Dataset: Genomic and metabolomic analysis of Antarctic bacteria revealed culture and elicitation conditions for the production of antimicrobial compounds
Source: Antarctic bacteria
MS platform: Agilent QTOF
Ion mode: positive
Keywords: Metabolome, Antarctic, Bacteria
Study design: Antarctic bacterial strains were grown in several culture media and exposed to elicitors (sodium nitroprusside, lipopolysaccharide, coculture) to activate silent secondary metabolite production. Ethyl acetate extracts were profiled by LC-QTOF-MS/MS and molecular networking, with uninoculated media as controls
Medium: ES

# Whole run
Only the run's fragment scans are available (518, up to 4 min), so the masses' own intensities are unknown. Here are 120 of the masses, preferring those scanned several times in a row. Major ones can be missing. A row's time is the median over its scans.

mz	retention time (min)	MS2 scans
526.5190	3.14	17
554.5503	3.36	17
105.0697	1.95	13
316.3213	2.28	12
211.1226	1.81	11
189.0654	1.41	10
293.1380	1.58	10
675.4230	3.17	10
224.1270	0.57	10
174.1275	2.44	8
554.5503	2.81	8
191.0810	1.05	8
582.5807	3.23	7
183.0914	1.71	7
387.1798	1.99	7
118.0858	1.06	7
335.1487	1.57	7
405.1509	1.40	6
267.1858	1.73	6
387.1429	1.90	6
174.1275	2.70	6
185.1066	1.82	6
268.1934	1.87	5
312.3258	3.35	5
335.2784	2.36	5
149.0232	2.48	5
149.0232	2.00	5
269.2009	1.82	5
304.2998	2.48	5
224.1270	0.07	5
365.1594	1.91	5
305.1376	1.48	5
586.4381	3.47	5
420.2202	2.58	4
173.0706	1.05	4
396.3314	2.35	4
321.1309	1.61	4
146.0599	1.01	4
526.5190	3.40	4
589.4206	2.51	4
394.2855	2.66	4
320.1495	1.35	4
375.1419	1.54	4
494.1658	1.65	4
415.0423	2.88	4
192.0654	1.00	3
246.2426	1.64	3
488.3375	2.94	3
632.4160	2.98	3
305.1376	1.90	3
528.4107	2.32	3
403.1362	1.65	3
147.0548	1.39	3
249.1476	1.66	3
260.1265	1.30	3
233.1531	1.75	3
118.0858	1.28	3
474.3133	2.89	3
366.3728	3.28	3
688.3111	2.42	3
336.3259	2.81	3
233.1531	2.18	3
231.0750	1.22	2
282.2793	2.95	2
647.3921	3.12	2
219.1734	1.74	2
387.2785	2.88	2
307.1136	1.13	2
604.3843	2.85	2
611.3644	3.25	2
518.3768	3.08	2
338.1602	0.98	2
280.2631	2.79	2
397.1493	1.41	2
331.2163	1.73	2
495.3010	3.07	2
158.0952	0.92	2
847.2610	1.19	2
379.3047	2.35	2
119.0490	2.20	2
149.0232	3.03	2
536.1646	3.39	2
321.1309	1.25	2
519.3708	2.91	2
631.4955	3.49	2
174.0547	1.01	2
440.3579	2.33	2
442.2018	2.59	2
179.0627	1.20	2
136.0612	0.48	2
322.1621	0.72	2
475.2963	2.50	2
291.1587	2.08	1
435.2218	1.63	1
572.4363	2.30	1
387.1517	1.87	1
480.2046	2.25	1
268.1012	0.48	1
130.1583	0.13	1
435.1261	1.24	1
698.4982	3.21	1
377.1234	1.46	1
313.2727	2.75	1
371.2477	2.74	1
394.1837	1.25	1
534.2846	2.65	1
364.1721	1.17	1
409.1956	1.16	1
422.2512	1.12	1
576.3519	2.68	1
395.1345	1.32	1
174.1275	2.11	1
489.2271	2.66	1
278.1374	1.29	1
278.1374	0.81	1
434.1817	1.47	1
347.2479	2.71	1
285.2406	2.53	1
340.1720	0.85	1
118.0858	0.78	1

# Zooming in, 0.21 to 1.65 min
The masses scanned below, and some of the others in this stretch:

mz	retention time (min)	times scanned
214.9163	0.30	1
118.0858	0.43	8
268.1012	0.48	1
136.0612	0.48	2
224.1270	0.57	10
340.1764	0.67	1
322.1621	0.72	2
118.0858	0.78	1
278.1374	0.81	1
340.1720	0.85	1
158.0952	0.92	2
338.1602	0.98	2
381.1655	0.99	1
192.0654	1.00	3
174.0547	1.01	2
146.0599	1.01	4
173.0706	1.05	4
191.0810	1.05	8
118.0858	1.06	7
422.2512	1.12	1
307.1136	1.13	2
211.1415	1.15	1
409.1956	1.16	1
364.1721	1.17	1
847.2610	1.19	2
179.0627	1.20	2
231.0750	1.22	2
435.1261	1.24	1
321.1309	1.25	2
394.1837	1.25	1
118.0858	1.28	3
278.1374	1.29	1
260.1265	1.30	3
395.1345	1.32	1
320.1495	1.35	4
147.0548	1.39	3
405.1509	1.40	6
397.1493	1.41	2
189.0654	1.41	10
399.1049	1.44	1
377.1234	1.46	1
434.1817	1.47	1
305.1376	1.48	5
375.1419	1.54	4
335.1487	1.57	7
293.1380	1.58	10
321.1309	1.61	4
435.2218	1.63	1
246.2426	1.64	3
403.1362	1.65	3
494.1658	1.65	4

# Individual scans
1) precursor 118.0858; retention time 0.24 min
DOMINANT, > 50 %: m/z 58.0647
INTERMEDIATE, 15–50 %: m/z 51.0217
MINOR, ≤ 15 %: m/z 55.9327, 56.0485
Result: Composition C5H12NO2+; not identified further. Estimated probability 0.91.
Peaks:
51.0217 = C4H3+
56.0485 = C3H6N+
58.0647 = C3H8N+

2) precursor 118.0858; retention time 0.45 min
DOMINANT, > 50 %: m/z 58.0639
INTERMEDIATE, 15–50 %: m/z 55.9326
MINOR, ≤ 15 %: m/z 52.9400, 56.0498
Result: Composition C5H12NO2+; not identified further. Estimated probability 0.92.
Peaks:
56.0498 = C3H6N+
58.0639 = C3H8N+

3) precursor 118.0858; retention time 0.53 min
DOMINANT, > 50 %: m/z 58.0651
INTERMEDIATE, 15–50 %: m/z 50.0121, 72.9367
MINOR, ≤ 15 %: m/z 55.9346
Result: Composition C5H12NO2+; not identified further. Estimated probability 0.99.
Peaks:
58.0651 = C3H8N+

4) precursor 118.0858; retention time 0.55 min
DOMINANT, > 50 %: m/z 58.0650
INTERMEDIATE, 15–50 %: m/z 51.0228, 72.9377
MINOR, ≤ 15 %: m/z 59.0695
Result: Composition C5H12NO2+; not identified further. Estimated probability 0.99.
Peaks:
51.0228 = C4H3+
58.0650 = C3H8N+

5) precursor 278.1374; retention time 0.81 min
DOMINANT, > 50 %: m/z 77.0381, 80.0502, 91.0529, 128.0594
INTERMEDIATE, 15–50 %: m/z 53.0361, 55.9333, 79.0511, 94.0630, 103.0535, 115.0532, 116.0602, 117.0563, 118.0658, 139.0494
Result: Likely formula C15H19NO4 ([M+H]+, ion C15H20NO4+). Estimated probability 0.90.
Peaks:
77.0381 = C6H5+
80.0502 = C5H6N+
91.0529 = C7H7+
103.0535 = C8H7+
115.0532 = C9H7+
118.0658 = C8H8N+

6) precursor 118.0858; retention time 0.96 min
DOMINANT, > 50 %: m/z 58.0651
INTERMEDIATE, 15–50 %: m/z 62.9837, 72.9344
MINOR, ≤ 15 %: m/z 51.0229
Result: Composition C5H12NO2+; not identified further. Estimated probability 0.99.
Peaks:
51.0229 = C4H3+
58.0651 = C3H8N+

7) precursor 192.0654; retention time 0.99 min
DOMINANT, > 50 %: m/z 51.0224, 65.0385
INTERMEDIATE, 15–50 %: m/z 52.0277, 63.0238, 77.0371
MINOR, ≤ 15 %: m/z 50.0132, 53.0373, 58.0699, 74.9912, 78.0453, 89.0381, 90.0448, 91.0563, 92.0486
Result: Composition C10H10NO3+; not identified further. Estimated probability 1.00.
Peaks:
51.0224 = C4H3+
53.0373 = C4H5+
63.0238 = C5H3+
65.0385 = C5H5+
77.0371 = C6H5+
92.0486 = C6H6N+

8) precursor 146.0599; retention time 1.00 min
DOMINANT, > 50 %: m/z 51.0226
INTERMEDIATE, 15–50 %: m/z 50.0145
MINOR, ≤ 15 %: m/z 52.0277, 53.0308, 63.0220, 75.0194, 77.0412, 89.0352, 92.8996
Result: Composition C9H8NO+; not identified further. Estimated probability 1.00.
Peaks:
51.0226 = C4H3+

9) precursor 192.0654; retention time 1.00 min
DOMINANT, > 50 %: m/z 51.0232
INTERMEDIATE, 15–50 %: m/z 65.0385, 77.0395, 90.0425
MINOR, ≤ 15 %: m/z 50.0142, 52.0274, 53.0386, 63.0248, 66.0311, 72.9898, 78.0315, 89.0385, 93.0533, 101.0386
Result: Composition C10H10NO3+; not identified further. Estimated probability 1.00.
Peaks:
51.0232 = C4H3+
53.0386 = C4H5+
65.0385 = C5H5+
77.0395 = C6H5+
89.0385 = C7H5+
101.0386 = C8H5+

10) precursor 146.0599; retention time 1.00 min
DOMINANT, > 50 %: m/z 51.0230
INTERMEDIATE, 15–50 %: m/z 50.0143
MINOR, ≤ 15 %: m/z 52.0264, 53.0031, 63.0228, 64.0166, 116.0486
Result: Composition C9H8NO+; not identified further. Estimated probability 1.00.
Peaks:
51.0230 = C4H3+
63.0228 = C5H3+
64.0166 = C4H2N+

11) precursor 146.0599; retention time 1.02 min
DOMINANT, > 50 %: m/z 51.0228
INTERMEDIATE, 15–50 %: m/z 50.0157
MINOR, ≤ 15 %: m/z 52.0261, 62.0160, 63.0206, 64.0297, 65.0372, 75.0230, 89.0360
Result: Composition C9H8NO+; not identified further. Estimated probability 1.00.
Peaks:
51.0228 = C4H3+
65.0372 = C5H5+

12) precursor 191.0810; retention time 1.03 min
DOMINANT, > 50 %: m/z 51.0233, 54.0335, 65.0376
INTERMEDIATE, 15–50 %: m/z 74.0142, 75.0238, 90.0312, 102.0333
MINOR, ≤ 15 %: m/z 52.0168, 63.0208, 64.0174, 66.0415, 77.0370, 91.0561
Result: Likely formula C10H10N2O2 ([M+H]+, ion C10H11N2O2+). Estimated probability 0.91.
Peaks:
51.0233 = C4H3+
52.0168 = C3H2N+
54.0335 = C3H4N+
64.0174 = C4H2N+
65.0376 = C5H5+
77.0370 = C6H5+
102.0333 = C7H4N+

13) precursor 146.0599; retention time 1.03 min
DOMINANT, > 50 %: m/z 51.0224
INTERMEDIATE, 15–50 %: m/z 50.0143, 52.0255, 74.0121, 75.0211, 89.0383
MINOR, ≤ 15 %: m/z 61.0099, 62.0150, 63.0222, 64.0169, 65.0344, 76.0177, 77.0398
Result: Composition C9H8NO+; not identified further. Estimated probability 1.00.
Peaks:
51.0224 = C4H3+
63.0222 = C5H3+
64.0169 = C4H2N+
77.0398 = C6H5+
89.0383 = C7H5+

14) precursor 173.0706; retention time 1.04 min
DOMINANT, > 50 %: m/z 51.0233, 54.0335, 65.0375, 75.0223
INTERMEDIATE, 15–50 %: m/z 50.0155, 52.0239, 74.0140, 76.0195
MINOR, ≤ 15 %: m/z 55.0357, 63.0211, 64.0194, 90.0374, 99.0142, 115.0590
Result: Likely formula C10H8N2O ([M+H]+, ion C10H9N2O+). Estimated probability 0.85.
Peaks:
51.0233 = C4H3+
54.0335 = C3H4N+
63.0211 = C5H3+
64.0194 = C4H2N+
65.0375 = C5H5+

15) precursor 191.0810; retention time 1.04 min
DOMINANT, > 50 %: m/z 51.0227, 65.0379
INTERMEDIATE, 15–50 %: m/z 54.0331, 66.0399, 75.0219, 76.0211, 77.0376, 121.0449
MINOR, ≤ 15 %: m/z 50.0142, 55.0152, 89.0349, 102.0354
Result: Likely formula C10H10N2O2 ([M+H]+, ion C10H11N2O2+). Estimated probability 0.91.
Peaks:
51.0227 = C4H3+
54.0331 = C3H4N+
65.0379 = C5H5+
77.0376 = C6H5+
89.0349 = C2H5N2O2+

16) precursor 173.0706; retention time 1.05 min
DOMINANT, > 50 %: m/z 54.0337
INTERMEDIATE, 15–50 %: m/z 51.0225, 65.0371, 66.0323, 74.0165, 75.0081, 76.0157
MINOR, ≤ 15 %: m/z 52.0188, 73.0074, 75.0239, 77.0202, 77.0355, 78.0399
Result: Likely formula C10H8N2O ([M+H]+, ion C10H9N2O+). Estimated probability 0.82.
Peaks:
51.0225 = C4H3+
52.0188 = C3H2N+
54.0337 = C3H4N+
65.0371 = C5H5+
66.0323 = C4H4N+

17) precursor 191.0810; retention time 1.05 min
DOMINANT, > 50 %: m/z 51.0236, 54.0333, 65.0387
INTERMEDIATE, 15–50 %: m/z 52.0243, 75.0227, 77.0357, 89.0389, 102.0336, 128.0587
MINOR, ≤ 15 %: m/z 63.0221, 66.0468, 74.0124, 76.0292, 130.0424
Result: Likely formula C10H10N2O2 ([M+H]+, ion C10H11N2O2+). Estimated probability 0.91.
Peaks:
51.0236 = C4H3+
54.0333 = C3H4N+
63.0221 = C5H3+
65.0387 = C5H5+
89.0389 = C7H5+
102.0336 = C7H4N+

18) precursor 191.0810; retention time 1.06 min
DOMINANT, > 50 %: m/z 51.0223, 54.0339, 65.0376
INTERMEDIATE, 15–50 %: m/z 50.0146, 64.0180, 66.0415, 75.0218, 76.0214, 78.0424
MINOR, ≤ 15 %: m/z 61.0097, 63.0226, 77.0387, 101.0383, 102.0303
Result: Likely formula C10H10N2O2 ([M+H]+, ion C10H11N2O2+). Estimated probability 0.91.
Peaks:
51.0223 = C4H3+
54.0339 = C3H4N+
63.0226 = C5H3+
64.0180 = C4H2N+
65.0376 = C5H5+
77.0387 = C6H5+
101.0383 = C8H5+

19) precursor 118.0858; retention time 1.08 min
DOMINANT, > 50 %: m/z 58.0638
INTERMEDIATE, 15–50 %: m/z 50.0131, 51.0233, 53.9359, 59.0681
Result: Composition C5H12NO2+; not identified further. Estimated probability 0.98.
Peaks:
51.0233 = C4H3+
58.0638 = C3H8N+

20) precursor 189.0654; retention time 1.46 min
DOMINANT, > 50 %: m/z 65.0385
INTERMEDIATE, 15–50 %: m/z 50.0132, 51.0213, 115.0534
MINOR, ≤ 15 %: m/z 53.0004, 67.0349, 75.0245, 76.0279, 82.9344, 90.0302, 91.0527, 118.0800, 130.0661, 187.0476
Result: Ion formula probably C10H9N2O2+. Estimated probability 0.59.
Peaks:
51.0213 = C4H3+
53.0004 = C3HO+
65.0385 = C5H5+
115.0534 = C9H7+
130.0661 = C9H8N+

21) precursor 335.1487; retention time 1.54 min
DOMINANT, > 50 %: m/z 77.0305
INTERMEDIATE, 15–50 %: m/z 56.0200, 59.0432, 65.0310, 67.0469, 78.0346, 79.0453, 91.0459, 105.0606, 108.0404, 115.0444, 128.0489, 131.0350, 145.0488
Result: Ion formula probably C18H23O6+. A better scan would help confirm this. Much of the strong signal is not assigned to this ion.

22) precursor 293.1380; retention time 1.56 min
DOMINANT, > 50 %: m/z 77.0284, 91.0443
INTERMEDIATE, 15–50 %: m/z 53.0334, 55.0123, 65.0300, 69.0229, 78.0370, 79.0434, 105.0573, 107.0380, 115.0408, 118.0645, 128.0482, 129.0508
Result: Ion formula probably C16H21O5+. A better scan would help confirm this. Much of the strong signal is not assigned to this ion.

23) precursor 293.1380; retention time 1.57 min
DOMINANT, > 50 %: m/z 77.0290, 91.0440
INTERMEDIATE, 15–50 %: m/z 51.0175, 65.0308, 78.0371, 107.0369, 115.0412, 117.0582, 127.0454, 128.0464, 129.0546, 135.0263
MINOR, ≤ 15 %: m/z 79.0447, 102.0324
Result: Ion formula probably C16H21O5+. A better scan would help confirm this. Much of the strong signal is not assigned to this ion.

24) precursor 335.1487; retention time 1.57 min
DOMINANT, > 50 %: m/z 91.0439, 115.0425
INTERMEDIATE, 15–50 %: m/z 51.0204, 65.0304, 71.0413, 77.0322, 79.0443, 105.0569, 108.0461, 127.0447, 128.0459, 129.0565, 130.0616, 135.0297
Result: Ion formula probably C18H23O6+. A better scan would help confirm this. Much of the strong signal is not assigned to this ion.

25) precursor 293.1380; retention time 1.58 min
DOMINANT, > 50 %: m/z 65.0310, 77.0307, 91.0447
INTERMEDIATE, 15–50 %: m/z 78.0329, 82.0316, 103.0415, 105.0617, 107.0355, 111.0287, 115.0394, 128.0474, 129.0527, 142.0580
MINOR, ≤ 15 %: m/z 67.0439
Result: Ion formula probably C16H21O5+. A better scan would help confirm this. Much of the strong signal is not assigned to this ion.

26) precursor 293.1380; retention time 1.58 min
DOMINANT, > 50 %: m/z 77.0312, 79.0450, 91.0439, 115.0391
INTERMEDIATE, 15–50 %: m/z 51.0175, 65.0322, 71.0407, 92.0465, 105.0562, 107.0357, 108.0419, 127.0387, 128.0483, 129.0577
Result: Ion formula probably C16H21O5+. A better scan would help confirm this. Much of the strong signal is not assigned to this ion.

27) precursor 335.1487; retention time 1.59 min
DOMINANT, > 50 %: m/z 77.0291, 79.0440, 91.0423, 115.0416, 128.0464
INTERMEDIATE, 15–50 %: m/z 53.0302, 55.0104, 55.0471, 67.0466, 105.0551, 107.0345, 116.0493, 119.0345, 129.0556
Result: Ion formula probably C18H23O6+. A better scan would help confirm this. Much of the strong signal is not assigned to this ion.

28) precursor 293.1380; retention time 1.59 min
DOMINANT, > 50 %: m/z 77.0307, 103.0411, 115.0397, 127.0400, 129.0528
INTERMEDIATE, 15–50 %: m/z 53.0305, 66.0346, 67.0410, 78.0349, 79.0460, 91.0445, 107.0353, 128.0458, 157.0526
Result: Ion formula probably C16H21O5+. A better scan would help confirm this. Much of the strong signal is not assigned to this ion.

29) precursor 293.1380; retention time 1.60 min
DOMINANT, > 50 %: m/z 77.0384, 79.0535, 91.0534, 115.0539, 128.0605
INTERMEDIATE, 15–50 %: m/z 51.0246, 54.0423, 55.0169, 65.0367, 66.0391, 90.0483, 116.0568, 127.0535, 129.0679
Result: Likely formula C16H20O5 ([M+H]+, ion C16H21O5+). Estimated probability 0.82.
Peaks:
55.0169 = C3H3O+
77.0384 = C6H5+
79.0535 = C6H7+
91.0534 = C7H7+
115.0539 = C9H7+
127.0535 = C10H7+
129.0679 = C10H9+

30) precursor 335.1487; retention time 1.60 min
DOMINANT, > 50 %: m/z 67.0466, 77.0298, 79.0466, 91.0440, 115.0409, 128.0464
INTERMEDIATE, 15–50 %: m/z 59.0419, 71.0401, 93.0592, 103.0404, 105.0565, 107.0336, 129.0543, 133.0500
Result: Ion formula probably C18H23O6+. A better scan would help confirm this. Much of the strong signal is not assigned to this ion.

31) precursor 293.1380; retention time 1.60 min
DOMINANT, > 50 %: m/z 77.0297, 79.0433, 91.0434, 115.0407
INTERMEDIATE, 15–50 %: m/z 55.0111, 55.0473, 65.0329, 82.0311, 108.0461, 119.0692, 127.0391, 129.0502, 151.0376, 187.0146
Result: Ion formula probably C16H21O5+. A better scan would help confirm this. Much of the strong signal is not assigned to this ion.

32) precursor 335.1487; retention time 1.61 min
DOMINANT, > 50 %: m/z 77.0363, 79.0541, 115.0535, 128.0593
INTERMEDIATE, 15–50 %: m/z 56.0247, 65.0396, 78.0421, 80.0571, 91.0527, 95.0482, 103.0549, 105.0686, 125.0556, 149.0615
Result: Ion formula probably C18H23O6+. Estimated probability 0.59.
Peaks:
65.0396 = C5H5+
79.0541 = C6H7+
91.0527 = C7H7+
95.0482 = C6H7O+
103.0549 = C8H7+
105.0686 = C8H9+
115.0535 = C9H7+

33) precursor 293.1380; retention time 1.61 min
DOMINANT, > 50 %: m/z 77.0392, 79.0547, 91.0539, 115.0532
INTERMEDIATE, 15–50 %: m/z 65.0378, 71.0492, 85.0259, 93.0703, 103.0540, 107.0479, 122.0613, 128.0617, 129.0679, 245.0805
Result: Likely formula C16H20O5 ([M+H]+, ion C16H21O5+). Estimated probability 0.81.
Peaks:
65.0378 = C5H5+
71.0492 = C4H7O+
77.0392 = C6H5+
79.0547 = C6H7+
91.0539 = C7H7+
93.0703 = C7H9+
103.0540 = C8H7+
107.0479 = C7H7O+
115.0532 = C9H7+
129.0679 = C10H9+
245.0805 = C14H13O4+

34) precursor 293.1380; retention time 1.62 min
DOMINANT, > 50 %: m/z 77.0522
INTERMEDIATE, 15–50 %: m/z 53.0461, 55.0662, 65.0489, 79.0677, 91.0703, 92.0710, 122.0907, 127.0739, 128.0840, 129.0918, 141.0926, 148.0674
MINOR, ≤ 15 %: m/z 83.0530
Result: Ion formula probably C16H21O5+. A better scan would help confirm this. Much of the strong signal is not assigned to this ion.

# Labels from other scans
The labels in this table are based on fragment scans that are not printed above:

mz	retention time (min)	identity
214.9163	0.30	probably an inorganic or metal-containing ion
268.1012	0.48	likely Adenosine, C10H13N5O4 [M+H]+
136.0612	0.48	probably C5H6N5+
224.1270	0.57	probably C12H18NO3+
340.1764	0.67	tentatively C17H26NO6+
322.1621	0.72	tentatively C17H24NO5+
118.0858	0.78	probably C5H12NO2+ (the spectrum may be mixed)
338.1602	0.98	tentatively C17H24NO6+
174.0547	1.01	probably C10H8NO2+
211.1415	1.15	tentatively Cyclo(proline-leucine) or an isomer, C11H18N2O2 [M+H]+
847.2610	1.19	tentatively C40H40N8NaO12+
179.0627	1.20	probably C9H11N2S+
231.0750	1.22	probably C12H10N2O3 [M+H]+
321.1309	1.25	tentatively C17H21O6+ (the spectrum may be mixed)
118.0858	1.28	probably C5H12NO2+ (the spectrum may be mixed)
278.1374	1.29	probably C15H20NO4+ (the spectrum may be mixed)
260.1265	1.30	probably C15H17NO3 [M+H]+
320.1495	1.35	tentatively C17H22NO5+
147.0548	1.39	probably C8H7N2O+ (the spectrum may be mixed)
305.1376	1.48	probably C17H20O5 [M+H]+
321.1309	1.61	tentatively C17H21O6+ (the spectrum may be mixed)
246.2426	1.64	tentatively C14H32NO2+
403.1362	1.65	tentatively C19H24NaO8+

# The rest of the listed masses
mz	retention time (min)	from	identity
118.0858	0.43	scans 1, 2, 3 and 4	C5H12NO2+
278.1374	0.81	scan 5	probably C15H19NO4 [M+H]+
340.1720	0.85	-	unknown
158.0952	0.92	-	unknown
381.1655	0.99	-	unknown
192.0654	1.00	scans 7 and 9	C10H10NO3+
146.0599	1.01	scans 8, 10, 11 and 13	C9H8NO+
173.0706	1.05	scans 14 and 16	probably C10H8N2O [M+H]+
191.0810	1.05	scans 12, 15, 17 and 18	probably C10H10N2O2 [M+H]+
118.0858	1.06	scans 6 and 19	C5H12NO2+
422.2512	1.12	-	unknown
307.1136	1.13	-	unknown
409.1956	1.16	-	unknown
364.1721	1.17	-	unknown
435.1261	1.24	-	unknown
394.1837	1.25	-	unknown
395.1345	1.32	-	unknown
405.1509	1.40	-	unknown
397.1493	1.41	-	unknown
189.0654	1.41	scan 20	tentatively C10H9N2O2+
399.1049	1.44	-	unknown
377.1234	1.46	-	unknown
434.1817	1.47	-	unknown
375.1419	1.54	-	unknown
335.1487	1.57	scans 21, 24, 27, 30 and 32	tentatively C18H23O6+ (the spectrum may be mixed)
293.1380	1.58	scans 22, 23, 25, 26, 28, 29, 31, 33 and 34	probably C16H20O5 [M+H]+
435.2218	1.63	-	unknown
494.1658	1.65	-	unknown